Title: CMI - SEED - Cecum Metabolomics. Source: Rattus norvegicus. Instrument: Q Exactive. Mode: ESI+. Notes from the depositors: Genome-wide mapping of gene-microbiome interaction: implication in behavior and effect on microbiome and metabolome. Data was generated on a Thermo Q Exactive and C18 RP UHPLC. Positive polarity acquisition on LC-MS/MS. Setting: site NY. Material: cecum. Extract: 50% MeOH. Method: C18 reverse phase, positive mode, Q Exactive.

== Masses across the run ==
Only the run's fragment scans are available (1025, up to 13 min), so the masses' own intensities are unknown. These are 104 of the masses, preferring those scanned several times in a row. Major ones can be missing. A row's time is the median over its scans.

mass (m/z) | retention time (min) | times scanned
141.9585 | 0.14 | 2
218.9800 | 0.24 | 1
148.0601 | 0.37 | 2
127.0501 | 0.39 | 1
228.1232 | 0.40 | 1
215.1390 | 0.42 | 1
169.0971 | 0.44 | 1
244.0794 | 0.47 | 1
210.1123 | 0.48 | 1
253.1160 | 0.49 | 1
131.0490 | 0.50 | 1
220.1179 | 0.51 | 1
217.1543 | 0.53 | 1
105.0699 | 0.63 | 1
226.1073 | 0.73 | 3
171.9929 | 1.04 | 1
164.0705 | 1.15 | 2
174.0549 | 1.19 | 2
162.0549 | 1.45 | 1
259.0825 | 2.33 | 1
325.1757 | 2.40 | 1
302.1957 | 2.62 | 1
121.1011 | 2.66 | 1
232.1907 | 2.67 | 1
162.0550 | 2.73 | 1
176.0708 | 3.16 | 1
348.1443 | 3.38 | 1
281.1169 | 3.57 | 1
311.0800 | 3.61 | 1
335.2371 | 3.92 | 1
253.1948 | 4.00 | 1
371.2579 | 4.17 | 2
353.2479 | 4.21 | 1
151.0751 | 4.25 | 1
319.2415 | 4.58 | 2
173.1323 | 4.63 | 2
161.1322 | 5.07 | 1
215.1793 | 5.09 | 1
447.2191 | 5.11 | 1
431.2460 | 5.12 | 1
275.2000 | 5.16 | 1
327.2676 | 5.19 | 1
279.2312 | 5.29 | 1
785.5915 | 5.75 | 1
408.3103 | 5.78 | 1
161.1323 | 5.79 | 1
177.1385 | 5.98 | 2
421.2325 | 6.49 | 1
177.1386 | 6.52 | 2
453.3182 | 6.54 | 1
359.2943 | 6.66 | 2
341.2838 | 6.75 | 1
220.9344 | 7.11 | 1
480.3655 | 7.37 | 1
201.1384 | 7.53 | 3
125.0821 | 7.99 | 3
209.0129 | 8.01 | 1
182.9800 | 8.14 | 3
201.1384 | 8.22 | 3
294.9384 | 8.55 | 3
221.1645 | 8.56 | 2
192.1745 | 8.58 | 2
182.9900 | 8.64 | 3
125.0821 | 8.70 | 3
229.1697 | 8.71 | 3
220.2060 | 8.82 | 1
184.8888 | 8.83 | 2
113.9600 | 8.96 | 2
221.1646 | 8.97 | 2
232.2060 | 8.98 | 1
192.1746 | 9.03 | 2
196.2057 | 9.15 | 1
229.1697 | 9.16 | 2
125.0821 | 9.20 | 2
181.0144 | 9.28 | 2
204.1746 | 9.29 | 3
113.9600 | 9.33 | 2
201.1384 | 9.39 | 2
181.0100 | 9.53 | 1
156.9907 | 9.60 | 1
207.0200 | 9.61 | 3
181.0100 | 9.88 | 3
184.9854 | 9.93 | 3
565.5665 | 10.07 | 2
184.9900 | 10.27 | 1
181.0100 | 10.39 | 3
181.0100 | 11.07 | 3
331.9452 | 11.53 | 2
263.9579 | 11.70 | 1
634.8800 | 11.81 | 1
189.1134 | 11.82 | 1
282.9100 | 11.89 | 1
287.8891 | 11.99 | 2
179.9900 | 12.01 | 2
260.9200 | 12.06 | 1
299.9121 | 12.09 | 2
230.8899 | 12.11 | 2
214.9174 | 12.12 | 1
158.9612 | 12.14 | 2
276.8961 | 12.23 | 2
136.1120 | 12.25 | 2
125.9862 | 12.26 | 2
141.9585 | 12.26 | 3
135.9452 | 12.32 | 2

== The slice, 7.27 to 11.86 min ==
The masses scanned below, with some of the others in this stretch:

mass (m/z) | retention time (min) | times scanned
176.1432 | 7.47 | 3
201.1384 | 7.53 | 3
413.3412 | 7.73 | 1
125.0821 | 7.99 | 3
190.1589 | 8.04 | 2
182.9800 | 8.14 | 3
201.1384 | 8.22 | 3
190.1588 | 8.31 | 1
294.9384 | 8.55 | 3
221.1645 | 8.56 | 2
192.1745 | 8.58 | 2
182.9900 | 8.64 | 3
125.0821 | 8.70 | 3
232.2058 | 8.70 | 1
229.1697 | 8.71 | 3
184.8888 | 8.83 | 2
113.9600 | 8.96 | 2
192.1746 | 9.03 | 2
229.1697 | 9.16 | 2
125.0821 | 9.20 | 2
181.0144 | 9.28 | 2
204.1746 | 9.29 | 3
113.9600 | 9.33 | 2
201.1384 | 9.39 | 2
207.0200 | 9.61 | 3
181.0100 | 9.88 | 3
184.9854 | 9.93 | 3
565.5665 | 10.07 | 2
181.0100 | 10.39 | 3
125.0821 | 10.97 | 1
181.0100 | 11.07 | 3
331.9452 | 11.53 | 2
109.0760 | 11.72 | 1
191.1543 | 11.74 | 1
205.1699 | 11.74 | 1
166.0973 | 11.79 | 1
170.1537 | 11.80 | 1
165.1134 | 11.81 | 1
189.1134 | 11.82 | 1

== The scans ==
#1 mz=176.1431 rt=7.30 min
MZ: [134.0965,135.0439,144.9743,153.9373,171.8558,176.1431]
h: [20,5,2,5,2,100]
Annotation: Composition C12H18N+; not identified further. Estimated probability 0.98.
Peak formulas, by exact mass:
m/z 134.0965 C9H12N+ loss of C3H6
m/z 176.1431 C12H18N+ (precursor)

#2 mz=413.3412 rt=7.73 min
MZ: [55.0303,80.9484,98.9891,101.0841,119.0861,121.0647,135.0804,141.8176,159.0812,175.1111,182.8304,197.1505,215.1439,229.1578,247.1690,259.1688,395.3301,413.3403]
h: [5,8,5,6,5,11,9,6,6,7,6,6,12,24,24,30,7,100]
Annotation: Composition C28H45O2+; not identified further. Estimated probability 0.97.
Peak formulas, by exact mass:
m/z 119.0861 C9H11+
m/z 121.0647 C8H9O+
m/z 135.0804 C9H11O+
m/z 159.0812 C11H11O+
m/z 175.1111 C12H15O+
m/z 215.1439 C15H19O+ loss of C13H26O
m/z 229.1578 C16H21O+ loss of C12H24O
m/z 247.1690 C16H23O2+ loss of C12H22
m/z 259.1688 C17H23O2+ loss of C11H22
m/z 395.3301 C28H43O+ loss of H2O
m/z 413.3403 C28H45O2+ (precursor)

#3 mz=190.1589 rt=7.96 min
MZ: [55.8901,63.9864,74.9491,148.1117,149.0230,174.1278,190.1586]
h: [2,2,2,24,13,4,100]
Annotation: Composition C13H20N+; not identified further. Estimated probability 1.00.
Possible structures for C13H19N [M+H]+ (probability):
3,3-dimethyl-6-propan-2-yl-1,2-dihydroindole, CC(C)c1ccc2c(c1)NCC2(C)C (0.04)
2-methyl-8-propan-2-yl-1,2,3,4-tetrahydroquinoline, CC1CCc2cccc(C(C)C)c2N1 (0.04)
3,3-dimethyl-7-propan-2-yl-1,2-dihydroindole, CC(C)c1cccc2c1NCC2(C)C (0.04)
something else (0.88)
Peak formulas, by exact mass:
m/z 148.1117 C10H14N+ loss of C3H6
m/z 174.1278 C12H16N+ loss of CH4
m/z 190.1586 C13H20N+ (precursor)

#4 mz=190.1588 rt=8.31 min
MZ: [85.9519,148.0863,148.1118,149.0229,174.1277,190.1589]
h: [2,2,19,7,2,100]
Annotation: Composition C13H20N+; not identified further. Estimated probability 1.00.
Possible structures for C13H19N [M+H]+ (probability):
3,3-dimethyl-6-propan-2-yl-1,2-dihydroindole, CC(C)c1ccc2c(c1)NCC2(C)C (0.04)
2-methyl-8-propan-2-yl-1,2,3,4-tetrahydroquinoline, CC1CCc2cccc(C(C)C)c2N1 (0.04)
3,3-dimethyl-7-propan-2-yl-1,2-dihydroindole, CC(C)c1cccc2c1NCC2(C)C (0.04)
something else (0.88)
Peak formulas, by exact mass:
m/z 148.1118 C10H14N+ loss of C3H6
m/z 174.1277 C12H16N+ loss of CH4
m/z 190.1589 C13H20N+ (precursor)

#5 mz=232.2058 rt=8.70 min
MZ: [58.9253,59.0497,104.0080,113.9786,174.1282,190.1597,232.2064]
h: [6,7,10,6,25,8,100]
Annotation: Composition C16H26N+; not identified further. Estimated probability 0.99.
Peak formulas, by exact mass:
m/z 174.1282 C12H16N+ loss of C4H10
m/z 190.1597 C13H20N+ loss of C3H6
m/z 232.2064 C16H26N+ (precursor)

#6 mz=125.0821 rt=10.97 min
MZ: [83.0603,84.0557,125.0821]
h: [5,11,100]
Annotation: Composition C5H9N4+; not identified further. Estimated probability 1.00.
Peak formulas, by exact mass:
m/z 83.0603 C4H7N2+ loss of CH2N2
m/z 84.0557 C3H6N3+ loss of C2H3N
m/z 125.0821 C5H9N4+ (precursor)

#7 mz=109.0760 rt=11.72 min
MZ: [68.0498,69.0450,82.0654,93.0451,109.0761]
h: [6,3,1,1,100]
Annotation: Composition C6H9N2+; not identified further. Estimated probability 1.00.
Peak formulas, by exact mass:
m/z 68.0498 C4H6N+ loss of C2H3N
m/z 69.0450 C3H5N2+ loss of C3H4
m/z 82.0654 C5H8N+ loss of HCN
m/z 93.0451 C5H5N2+ loss of CH4
m/z 109.0761 C6H9N2+ (precursor)

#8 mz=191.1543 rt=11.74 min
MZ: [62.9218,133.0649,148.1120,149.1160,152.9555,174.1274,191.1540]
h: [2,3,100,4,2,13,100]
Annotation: Likely formula C12H18N2 ([M+H]+, ion C12H19N2+). Estimated probability 0.93.
Peak formulas, by exact mass:
m/z 148.1120 C10H14N+ loss of C2H5N
m/z 174.1274 C12H16N+ loss of NH3
m/z 191.1540 C12H19N2+ (precursor)

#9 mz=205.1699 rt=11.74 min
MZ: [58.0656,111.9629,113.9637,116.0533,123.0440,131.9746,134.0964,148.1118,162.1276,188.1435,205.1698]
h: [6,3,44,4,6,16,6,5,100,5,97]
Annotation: Likely formula C13H20N2 ([M+H]+, ion C13H21N2+). Estimated probability 0.97.
Possible structures for C13H20N2 [M+H]+ (probability):
1-(3,5-dimethylphenyl)-1,4-diazepane, Cc1cc(C)cc(N2CCCNCC2)c1 (0.09)
1-(2,6-dimethylphenyl)-1,4-diazepane, Cc1cccc(C)c1N1CCCNCC1 (0.05)
1-(3,4-dimethylphenyl)-1,4-diazepane, Cc1ccc(N2CCCNCC2)cc1C (0.05)
something else (0.81)
Peak formulas, by exact mass:
m/z 58.0656 C3H8N+ loss of C10H13N
m/z 134.0964 C9H12N+ loss of C4H9N
m/z 148.1118 C10H14N+ loss of C3H7N
m/z 162.1276 C11H16N+ loss of C2H5N
m/z 188.1435 C13H18N+ loss of NH3
m/z 205.1698 C13H21N2+ (precursor)

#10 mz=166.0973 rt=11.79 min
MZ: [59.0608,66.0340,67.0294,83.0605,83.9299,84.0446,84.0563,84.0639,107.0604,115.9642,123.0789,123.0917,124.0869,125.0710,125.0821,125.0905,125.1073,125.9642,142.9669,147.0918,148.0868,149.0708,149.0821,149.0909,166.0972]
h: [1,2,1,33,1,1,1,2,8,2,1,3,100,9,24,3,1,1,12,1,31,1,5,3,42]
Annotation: Likely formula C8H11N3O ([M+H]+, ion C8H12N3O+). Estimated probability 0.88.
Possible structures for C8H11N3O [M+H]+ (probability):
N-(2,5-dimethylpyrimidin-4-yl)acetamide, CC(=O)Nc1nc(C)ncc1C (in silico) (0.09)
CC(=O)Nc1cnc(C)nc1C (in silico) (0.04)
CC(=O)Nc1nc(C)cnc1C (in silico) (0.04)
something else (0.83)
Peak formulas, by exact mass:
m/z 83.0605 C4H7N2+ loss of C4H5NO
m/z 107.0604 C6H7N2+ loss of C2H5NO
m/z 124.0869 C6H10N3+ loss of C2H2O
m/z 125.0710 C6H9N2O+ loss of C2H3N
m/z 148.0868 C8H10N3+ loss of H2O
m/z 166.0972 C8H12N3O+ (precursor)

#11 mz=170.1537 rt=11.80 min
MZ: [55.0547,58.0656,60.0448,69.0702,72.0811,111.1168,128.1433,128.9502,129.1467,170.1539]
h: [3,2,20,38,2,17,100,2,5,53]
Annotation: Composition C10H20NO+; not identified further. Estimated probability 1.00.
Peak formulas, by exact mass:
m/z 60.0448 C2H6NO+ loss of C8H14
m/z 69.0702 C5H9+ loss of C5H11NO
m/z 111.1168 C8H15+ loss of C2H5NO
m/z 128.1433 C8H18N+ loss of C2H2O
m/z 170.1539 C10H20NO+ (precursor)

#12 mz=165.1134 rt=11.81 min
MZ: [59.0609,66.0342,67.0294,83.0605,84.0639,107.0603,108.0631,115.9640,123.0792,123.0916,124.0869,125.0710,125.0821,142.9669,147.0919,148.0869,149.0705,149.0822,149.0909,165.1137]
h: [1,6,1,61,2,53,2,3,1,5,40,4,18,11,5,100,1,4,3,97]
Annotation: Composition C8H13N4+; not identified further. Estimated probability 1.00.
Peak formulas, by exact mass:
m/z 66.0342 C4H4N+ loss of C4H9N3
m/z 83.0605 C4H7N2+ loss of C4H6N2
m/z 107.0603 C6H7N2+ loss of C2H6N2
m/z 123.0916 C7H11N2+ loss of CH2N2
m/z 124.0869 C6H10N3+ loss of C2H3N
m/z 125.0821 C5H9N4+ loss of C3H4
m/z 148.0869 C8H10N3+ loss of NH3
m/z 149.0822 C7H9N4+ loss of CH4
m/z 165.1137 C8H13N4+ (precursor)

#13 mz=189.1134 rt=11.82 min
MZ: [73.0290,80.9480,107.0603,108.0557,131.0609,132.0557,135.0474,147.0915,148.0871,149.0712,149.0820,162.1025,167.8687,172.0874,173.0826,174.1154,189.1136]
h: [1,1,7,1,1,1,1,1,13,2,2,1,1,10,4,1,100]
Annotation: Composition C10H13N4+; not identified further. Estimated probability 1.00.
Peak formulas, by exact mass:
m/z 107.0603 C6H7N2+ loss of C4H6N2
m/z 108.0557 C5H6N3+ loss of C5H7N
m/z 131.0609 C8H7N2+ loss of C2H6N2
m/z 132.0557 C7H6N3+ loss of C3H7N
m/z 147.0915 C9H11N2+ loss of CH2N2
m/z 148.0871 C8H10N3+ loss of C2H3N
m/z 149.0820 C7H9N4+ loss of C3H4
m/z 162.1025 C9H12N3+ loss of HCN
m/z 172.0874 C10H10N3+ loss of NH3
m/z 173.0826 C9H9N4+ loss of CH4
m/z 189.1136 C10H13N4+ (precursor)

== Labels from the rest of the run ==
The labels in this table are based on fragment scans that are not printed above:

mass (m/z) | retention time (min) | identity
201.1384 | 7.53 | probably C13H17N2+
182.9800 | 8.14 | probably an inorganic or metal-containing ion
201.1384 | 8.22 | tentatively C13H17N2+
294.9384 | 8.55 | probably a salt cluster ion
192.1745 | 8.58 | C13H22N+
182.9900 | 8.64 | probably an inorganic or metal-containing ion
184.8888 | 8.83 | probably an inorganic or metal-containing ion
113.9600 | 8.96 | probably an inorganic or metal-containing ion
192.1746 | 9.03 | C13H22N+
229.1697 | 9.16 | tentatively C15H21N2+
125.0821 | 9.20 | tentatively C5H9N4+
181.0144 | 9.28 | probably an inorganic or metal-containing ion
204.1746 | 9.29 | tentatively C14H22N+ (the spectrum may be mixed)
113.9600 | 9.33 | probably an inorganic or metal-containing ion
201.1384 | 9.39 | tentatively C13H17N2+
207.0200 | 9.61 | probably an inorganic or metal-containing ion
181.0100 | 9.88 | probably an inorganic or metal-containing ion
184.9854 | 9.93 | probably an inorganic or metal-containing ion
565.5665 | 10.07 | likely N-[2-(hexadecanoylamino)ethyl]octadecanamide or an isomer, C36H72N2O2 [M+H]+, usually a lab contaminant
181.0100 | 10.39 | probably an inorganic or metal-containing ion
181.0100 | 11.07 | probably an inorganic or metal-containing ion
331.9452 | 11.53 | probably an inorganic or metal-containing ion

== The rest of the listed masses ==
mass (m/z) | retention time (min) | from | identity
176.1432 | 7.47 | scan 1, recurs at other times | C12H18N+ (perhaps background, or a peak's tail)
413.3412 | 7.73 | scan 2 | C28H45O2+
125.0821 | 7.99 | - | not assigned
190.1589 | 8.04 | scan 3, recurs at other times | C13H20N+ (perhaps background, or a peak's tail)
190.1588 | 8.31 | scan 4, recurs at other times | C13H20N+ (perhaps background, or a peak's tail)
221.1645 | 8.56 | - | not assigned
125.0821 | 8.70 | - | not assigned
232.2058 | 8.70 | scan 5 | C16H26N+
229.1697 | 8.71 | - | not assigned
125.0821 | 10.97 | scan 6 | C5H9N4+
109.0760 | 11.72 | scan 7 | C6H9N2+
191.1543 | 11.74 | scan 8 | probably C12H18N2 [M+H]+
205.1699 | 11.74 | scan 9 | probably C13H20N2 [M+H]+
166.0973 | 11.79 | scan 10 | probably C8H11N3O [M+H]+
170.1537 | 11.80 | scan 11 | C10H20NO+
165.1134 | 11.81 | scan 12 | C8H13N4+
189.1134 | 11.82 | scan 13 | C10H13N4+